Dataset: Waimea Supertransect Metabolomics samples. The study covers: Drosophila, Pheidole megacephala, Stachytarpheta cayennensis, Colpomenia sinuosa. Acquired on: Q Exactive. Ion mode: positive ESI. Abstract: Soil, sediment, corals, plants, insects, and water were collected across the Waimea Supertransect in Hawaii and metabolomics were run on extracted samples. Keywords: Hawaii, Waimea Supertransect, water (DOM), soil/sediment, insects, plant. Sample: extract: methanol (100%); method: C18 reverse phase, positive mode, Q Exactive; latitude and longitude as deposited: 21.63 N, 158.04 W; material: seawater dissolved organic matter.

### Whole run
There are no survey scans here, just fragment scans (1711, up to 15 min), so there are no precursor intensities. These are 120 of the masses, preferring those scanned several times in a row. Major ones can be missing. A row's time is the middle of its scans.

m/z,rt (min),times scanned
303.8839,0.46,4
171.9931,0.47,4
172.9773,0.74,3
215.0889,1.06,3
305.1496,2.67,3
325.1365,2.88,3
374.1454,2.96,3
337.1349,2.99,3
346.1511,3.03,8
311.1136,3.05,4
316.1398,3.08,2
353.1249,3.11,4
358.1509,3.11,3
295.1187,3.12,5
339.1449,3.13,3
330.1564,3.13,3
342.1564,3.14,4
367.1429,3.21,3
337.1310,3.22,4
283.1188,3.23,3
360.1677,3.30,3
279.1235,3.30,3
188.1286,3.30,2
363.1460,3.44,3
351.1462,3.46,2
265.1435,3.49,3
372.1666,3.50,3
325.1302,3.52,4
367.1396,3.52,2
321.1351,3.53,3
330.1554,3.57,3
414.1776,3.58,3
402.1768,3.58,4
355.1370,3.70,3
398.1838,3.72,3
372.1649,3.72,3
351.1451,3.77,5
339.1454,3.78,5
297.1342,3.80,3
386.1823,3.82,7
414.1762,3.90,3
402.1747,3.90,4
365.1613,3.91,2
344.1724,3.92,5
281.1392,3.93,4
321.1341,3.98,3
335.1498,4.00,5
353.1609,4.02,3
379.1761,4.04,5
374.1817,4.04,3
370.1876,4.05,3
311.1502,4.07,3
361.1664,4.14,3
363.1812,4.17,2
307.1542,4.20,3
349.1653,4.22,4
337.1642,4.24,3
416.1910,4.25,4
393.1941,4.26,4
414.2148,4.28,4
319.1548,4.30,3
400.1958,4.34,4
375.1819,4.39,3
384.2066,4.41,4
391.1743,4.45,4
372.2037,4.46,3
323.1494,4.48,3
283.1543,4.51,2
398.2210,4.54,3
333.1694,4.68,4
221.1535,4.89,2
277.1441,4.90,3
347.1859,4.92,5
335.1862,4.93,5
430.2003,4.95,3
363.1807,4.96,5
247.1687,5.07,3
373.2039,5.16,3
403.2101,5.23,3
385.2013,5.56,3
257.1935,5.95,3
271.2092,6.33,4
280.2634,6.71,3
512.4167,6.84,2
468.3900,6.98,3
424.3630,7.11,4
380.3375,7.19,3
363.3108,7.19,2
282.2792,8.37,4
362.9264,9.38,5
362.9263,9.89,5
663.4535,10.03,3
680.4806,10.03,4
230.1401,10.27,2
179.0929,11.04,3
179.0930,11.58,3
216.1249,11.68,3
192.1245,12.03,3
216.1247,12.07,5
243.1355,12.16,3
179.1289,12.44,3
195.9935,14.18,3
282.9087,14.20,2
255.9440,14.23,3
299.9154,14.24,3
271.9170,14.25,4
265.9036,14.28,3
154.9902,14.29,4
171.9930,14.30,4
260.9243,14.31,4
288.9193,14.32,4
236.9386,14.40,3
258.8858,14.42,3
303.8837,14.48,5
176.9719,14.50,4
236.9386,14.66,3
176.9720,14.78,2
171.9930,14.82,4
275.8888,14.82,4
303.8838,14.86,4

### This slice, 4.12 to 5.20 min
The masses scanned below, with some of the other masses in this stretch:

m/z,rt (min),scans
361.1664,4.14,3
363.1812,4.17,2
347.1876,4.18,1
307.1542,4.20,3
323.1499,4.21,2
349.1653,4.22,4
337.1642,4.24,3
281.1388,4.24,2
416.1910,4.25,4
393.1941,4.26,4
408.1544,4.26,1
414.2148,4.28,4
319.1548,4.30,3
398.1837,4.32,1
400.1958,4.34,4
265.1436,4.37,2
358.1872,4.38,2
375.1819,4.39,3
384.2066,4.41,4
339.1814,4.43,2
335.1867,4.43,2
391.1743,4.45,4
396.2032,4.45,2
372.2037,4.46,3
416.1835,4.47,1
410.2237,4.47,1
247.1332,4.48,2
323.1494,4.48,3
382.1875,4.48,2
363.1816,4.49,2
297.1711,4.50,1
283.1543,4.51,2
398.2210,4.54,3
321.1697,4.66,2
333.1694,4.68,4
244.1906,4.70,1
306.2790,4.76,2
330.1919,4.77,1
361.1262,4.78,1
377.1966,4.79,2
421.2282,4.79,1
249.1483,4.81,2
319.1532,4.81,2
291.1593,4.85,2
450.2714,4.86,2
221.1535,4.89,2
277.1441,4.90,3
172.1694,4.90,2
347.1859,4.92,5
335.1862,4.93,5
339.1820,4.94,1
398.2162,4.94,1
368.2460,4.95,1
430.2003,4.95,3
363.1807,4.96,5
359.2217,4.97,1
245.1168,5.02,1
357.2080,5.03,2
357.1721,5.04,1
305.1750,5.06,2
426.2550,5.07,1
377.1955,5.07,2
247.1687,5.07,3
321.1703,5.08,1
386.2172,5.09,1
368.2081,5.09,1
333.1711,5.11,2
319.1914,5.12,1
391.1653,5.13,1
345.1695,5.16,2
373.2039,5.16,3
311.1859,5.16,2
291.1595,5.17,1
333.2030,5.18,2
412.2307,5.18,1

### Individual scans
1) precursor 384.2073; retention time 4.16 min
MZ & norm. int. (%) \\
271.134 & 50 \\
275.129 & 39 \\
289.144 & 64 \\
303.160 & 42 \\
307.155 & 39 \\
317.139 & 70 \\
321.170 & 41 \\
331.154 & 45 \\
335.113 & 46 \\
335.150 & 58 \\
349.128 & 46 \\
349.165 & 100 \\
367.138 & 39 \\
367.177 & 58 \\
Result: Reads as metal adduct ion.

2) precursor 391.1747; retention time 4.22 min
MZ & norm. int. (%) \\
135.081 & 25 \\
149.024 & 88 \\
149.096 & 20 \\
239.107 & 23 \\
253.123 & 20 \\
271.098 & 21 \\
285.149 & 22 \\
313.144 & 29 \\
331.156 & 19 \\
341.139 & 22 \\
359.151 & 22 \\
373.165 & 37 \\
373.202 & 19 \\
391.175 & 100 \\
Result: Likely formula C21H26O7 ([M+H]+, ion C21H27O7+).
Ranked candidates for C21H26O7 [M+H]+: 10% COC1=CC(O)C2CC3OC(=O)CC4C(C)=C(OC)C(=O)C(C2(C)C1=O)C34C; 8% Salvinorin B, COC(=O)C1CC(O)C(=O)C2C1(C)CCC1C(=O)OC(c3ccoc3)CC12C; 5% COC1=CCC2CC3OC(=O)CC4(O)C(C)=C(OC)C(=O)C(C2(C)C1=O)C34C (in silico); 3% COC1=CCC2CC3OC(=O)CC4C(CO)=C(OC)C(=O)C(C2(C)C1=O)C34C; 74% none of these

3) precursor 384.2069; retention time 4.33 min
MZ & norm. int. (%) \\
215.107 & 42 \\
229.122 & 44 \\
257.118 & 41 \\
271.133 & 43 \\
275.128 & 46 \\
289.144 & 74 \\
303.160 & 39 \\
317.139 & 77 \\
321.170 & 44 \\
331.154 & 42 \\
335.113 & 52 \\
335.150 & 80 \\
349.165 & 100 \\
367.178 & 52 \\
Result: Reads as metal adduct ion.

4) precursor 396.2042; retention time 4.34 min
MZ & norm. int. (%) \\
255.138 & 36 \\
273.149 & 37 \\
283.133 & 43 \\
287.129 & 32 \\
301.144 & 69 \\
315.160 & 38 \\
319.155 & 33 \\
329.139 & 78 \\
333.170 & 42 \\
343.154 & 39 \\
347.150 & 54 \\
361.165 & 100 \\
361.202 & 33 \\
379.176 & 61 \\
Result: Ion formula probably C20H30NO7+. This ion alone may not settle the call.

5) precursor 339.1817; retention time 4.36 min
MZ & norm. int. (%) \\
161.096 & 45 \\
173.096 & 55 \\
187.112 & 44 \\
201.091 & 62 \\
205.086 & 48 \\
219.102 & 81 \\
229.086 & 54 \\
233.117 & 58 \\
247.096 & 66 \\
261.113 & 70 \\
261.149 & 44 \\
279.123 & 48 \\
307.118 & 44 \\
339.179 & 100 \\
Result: Likely formula C18H26O6 ([M+H]+, ion C18H27O6+).

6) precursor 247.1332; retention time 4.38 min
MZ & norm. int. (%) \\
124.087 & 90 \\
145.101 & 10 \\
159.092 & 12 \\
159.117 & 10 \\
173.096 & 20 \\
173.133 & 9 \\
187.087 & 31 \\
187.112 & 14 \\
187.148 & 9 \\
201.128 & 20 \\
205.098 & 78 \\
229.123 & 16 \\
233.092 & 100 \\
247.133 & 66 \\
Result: Fragment formulas: 229.123 C15H17O2+, 201.128 C14H17O+, 187.112 C13H15O+, 173.096 C12H13O+, 159.117 C12H15+, 145.101 C11H13+. Composition C15H19O3+; not identified further.

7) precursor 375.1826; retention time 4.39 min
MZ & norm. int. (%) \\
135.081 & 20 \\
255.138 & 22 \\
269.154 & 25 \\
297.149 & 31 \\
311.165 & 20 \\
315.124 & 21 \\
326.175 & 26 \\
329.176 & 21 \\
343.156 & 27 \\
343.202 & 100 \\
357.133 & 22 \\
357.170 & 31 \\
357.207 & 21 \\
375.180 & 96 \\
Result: Ion formula probably C21H27O6+. This scan alone may not settle the call.
Ranked candidates for C21H26O6 [M+H]+: 10% 2-Desmethylquassin, COC1=C(C)C2CC(=O)OC3CC4C(C)C=C(O)C(=O)C4(C)C(C1=O)C32C; 90% none of these

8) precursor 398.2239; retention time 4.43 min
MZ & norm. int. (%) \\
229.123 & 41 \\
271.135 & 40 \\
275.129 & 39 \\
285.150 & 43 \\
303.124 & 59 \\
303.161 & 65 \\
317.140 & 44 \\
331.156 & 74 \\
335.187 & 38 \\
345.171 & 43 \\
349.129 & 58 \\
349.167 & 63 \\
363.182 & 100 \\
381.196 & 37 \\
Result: Reads as calcium adduct ion (CaC16H39N2O4Cl+).

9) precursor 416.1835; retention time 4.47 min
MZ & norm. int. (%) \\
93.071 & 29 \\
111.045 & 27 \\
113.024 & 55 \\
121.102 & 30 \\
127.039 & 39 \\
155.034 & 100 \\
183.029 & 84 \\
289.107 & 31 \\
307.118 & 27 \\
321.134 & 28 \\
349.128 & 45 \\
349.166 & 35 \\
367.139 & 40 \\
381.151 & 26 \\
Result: Low-mass fragments fit 121.102 C9H13+, 113.024 C5H5O3+, 93.071 C7H9+.

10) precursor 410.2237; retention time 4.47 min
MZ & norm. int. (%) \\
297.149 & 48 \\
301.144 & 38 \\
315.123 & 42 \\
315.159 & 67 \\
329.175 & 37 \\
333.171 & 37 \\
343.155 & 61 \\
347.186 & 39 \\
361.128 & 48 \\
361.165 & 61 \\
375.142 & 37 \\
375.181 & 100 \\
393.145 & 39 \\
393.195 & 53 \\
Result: Unassigned.

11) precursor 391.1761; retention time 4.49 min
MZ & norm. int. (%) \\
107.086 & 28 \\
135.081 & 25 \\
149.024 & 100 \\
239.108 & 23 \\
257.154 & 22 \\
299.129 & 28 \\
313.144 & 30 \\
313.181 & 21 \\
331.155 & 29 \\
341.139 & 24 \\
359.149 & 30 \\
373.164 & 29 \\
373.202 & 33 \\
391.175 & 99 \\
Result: Assigned product ions: 359.149 C20H23O6+, 331.155 C19H23O5+, 313.144 C19H21O4+, 149.024 C8H5O3+. Likely formula C21H26O7 ([M+H]+, ion C21H27O7+).
Ranked candidates for C21H26O7 [M+H]+: 46% Salvinorin B, COC(=O)C1CC(O)C(=O)C2C1(C)CCC1C(=O)OC(c3ccoc3)CC12C; 54% none of these

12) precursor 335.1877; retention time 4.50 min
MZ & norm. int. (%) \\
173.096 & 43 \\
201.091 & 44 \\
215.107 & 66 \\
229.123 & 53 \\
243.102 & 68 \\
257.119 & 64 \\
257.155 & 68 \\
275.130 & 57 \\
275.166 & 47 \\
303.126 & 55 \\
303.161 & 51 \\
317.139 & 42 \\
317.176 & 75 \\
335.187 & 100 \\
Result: Ion formula probably C19H27O5+. This scan alone may not settle the call.

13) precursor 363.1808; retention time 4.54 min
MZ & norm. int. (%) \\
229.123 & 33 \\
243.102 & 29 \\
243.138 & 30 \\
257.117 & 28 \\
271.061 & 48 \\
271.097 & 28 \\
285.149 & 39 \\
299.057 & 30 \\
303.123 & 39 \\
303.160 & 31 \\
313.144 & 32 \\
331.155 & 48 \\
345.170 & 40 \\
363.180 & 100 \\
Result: Fragment formulas: 345.170 C20H25O5+, 331.155 C19H23O5+, 303.123 C17H19O5+, 285.149 C18H21O3+. Likely formula C20H26O6 ([M+H]+, ion C20H27O6+).

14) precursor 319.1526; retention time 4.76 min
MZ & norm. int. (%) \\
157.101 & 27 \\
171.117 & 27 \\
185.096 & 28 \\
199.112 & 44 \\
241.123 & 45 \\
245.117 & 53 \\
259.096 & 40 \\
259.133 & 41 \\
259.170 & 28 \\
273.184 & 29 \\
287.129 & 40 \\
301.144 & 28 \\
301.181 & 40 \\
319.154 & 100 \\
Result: Composition C18H23O5+; not identified further. This scan alone may not settle the call.

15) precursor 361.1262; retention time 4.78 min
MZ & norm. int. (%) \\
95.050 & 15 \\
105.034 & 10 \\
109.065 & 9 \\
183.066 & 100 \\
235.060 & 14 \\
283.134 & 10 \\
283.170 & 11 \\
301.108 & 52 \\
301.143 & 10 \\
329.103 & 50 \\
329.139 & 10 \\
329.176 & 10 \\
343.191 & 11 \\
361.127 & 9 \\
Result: Ion formula probably C17H22NaO7+. This ion alone may not settle the call.

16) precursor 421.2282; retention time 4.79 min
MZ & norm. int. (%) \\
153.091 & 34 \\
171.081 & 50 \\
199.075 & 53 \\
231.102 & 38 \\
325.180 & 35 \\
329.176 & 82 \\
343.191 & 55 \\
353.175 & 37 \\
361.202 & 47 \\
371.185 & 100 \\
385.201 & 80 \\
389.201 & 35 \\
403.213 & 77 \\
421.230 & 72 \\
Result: Unassigned.

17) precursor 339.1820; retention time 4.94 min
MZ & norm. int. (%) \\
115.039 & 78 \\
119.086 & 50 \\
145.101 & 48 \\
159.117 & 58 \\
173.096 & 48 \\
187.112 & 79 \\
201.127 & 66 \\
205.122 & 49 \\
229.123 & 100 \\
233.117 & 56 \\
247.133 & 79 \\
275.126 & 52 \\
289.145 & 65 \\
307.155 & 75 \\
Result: Likely formula C18H26O6 ([M+H]+, ion C18H27O6+).

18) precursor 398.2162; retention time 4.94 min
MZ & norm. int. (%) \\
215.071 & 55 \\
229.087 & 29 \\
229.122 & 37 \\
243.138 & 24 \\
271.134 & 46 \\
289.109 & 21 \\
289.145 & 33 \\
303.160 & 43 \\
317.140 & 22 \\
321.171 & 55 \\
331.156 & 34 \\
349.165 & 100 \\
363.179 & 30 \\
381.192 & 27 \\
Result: Peaks explained: 349.165 C19H25O6+, 321.171 C18H25O5+, 215.071 C13H11O3+. Likely formula C20H28O7 ([M+NH4]+, ion C20H32NO7+).

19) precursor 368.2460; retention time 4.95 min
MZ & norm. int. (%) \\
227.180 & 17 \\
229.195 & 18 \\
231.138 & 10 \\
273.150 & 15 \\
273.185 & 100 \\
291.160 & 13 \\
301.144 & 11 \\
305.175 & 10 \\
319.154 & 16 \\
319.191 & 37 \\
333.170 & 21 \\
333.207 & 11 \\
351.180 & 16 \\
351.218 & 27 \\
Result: Likely formula C20H30O5 ([M+NH4]+, ion C20H34NO5+).

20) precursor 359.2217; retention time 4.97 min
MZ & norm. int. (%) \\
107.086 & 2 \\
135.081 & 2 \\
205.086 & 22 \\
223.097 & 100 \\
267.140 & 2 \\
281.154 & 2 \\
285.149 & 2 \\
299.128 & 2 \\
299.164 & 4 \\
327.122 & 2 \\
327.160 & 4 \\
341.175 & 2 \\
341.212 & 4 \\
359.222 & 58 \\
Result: Fragments: 341.212 C22H29O3+, 299.164 C19H23O3+, 223.097 C12H15O4+, 205.086 C12H13O3+. Composition C22H31O4+; not identified further.

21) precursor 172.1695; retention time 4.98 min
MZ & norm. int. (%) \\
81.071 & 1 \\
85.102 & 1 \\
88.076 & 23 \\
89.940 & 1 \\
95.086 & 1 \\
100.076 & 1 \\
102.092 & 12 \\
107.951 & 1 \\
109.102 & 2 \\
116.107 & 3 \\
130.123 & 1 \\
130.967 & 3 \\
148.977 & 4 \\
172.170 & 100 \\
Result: Fragment formulas: 116.107 C6H14NO+, 102.092 C5H12NO+, 88.076 C4H10NO+. Likely formula C10H21NO ([M+H]+, ion C10H22NO+).
Ranked candidates for C10H21NO [M+H]+: 12% Decanamide, CCCCCCCCCC(N)=O; 7% N,N-Dimethyloctanamide, CCCCCCCC(=O)N(C)C; 81% none of these

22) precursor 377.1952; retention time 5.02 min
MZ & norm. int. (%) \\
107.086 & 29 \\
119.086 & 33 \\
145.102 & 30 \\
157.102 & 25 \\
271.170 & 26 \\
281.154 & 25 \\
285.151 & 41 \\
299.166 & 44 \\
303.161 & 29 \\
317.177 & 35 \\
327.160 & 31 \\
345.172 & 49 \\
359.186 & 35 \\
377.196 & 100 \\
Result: Fragments: 345.172 C20H25O5+, 299.166 C19H23O3+, 285.151 C18H21O3+. Composition C21H29O6+; not identified further. Class: Prenol lipids.

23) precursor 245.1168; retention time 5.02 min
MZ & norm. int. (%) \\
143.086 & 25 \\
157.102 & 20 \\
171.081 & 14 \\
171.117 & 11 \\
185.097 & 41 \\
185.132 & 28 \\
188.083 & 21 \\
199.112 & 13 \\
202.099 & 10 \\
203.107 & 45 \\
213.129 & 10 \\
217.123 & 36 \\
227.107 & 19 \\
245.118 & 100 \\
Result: Composition C15H17O3+; not identified further.

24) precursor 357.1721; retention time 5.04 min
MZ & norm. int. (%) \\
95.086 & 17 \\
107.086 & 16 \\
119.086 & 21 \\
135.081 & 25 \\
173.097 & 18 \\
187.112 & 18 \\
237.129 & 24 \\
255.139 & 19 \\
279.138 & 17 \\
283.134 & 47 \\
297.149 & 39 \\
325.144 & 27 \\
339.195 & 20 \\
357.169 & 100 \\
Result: Ion formula probably C21H25O5+. Possibly formed in the source.

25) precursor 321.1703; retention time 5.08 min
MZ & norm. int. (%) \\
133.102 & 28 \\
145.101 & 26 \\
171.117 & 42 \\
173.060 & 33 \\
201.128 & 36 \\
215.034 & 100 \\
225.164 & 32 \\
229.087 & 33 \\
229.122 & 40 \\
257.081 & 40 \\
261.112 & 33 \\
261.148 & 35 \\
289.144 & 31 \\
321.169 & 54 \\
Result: Likely formula C18H24O5 ([M+H]+, ion C18H25O5+). This scan alone may not settle the call.

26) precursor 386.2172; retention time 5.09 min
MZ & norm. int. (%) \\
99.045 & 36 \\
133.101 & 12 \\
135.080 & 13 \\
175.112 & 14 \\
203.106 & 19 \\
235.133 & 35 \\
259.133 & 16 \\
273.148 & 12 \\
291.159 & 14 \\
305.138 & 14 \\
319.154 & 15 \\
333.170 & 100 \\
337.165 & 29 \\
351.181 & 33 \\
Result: Likely formula C19H28O7 ([M+NH4]+, ion C19H32NO7+).

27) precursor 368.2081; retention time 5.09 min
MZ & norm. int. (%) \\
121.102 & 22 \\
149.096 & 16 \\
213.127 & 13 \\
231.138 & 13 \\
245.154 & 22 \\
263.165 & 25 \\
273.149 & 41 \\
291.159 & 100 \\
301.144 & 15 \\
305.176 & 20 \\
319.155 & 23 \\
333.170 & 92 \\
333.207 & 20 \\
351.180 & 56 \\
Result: Assigned ions: 351.180 C19H27O6+, 333.170 C19H25O5+, 319.155 C18H23O5+, 291.159 C17H23O4+, 273.149 C17H21O3+, 263.165 C16H23O3+. Likely formula C19H26O6 ([M+NH4]+, ion C19H30NO6+).

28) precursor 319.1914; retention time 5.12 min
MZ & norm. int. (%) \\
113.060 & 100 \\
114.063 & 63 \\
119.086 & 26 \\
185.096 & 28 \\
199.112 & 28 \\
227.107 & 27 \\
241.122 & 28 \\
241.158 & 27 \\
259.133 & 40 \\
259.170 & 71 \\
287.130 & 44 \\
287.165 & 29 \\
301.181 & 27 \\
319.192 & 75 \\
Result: Ion formula probably C19H27O4+.

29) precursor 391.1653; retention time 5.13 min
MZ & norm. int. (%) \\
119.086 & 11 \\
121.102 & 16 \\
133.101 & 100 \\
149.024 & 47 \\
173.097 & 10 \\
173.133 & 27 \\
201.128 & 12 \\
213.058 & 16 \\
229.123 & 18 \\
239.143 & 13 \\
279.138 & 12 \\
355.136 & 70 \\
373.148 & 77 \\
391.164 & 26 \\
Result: Likely formula C20H29ClO4 ([M+Na]+, ion C20H29ClNaO4+). This scan alone may not settle the call.

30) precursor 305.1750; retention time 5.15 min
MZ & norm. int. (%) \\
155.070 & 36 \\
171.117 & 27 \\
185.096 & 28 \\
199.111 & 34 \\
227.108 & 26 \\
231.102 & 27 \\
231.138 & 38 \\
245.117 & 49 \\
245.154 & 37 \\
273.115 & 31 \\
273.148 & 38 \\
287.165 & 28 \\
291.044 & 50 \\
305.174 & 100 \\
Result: Composition C18H25O4+; not identified further.

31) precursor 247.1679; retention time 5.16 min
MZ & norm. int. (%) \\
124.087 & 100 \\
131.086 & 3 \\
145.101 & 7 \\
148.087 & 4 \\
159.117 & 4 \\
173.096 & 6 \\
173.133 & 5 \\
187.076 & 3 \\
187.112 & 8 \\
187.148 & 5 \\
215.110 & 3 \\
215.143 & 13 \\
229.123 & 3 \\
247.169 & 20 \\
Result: Composition C16H23O2+; not identified further.

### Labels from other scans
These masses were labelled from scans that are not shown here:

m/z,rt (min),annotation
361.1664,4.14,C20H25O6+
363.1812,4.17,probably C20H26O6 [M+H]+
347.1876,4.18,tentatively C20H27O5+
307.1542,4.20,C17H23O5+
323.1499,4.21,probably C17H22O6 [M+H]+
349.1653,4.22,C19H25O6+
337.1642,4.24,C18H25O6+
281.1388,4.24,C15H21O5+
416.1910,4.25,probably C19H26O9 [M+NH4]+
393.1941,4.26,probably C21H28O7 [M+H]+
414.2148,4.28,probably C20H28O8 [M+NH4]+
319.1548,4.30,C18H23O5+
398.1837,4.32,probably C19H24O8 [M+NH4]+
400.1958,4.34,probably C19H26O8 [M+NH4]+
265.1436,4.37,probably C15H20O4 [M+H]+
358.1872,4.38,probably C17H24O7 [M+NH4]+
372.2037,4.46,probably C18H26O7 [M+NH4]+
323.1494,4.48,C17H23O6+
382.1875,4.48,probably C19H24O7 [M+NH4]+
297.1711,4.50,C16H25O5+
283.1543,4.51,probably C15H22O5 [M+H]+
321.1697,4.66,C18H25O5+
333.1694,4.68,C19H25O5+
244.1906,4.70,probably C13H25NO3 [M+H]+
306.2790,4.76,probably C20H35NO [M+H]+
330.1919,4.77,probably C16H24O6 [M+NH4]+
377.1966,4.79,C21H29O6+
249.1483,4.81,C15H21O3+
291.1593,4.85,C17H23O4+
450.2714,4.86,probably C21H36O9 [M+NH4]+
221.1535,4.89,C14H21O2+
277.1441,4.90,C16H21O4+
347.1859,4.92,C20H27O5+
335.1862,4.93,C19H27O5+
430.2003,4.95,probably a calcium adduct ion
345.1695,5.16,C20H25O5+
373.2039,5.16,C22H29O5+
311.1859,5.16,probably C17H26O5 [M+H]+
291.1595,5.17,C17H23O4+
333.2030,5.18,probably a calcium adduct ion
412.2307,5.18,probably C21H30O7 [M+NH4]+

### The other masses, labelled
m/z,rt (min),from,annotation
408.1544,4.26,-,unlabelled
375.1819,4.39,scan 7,tentatively C21H27O6+
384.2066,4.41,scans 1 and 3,probably a metal adduct ion
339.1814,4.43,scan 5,probably C18H26O6 [M+H]+
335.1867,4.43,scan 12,tentatively C19H27O5+
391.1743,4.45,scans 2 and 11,probably C21H26O7 [M+H]+
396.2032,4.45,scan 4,tentatively C20H30NO7+
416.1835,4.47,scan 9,unlabelled
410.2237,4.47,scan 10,unlabelled
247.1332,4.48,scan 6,probably C15H19O3+
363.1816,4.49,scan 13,probably C20H26O6 [M+H]+
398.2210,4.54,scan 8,probably a calcium adduct ion
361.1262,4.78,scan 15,tentatively C17H22NaO7+
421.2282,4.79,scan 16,unlabelled
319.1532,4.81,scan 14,probably C18H23O5+
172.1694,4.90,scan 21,probably C10H21NO [M+H]+
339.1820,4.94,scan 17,probably C18H26O6 [M+H]+
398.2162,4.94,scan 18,probably C20H28O7 [M+NH4]+
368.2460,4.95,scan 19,probably C20H30O5 [M+NH4]+
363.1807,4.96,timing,probably [M+H-H2O]+ of the molecule that gives 398.2162 (C20H28O7)
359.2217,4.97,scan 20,C22H31O4+
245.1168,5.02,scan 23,C15H17O3+
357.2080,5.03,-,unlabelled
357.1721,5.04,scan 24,tentatively C21H25O5+
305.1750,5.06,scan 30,C18H25O4+
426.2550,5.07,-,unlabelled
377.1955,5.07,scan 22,C21H29O6+
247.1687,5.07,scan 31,probably C16H23O2+
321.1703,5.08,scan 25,probably C18H24O5 [M+H]+
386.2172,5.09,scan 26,probably C19H28O7 [M+NH4]+
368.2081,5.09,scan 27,probably C19H26O6 [M+NH4]+
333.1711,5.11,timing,probably [M+H-2H2O]+ of the molecule that gives 386.2172 (C19H28O7)
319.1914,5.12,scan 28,tentatively C19H27O4+
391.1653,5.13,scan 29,probably C20H29ClO4 [M+Na]+

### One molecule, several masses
- At 4.94 min, 2 masses probably come from one molecule, C20H28O7: 398.2162 [M+NH4]+ and 363.1807 [M+H-H2O]+.
- At 5.09 min, 2 masses probably come from one molecule, C19H28O7: 386.2172 [M+NH4]+ and 333.1711 [M+H-2H2O]+.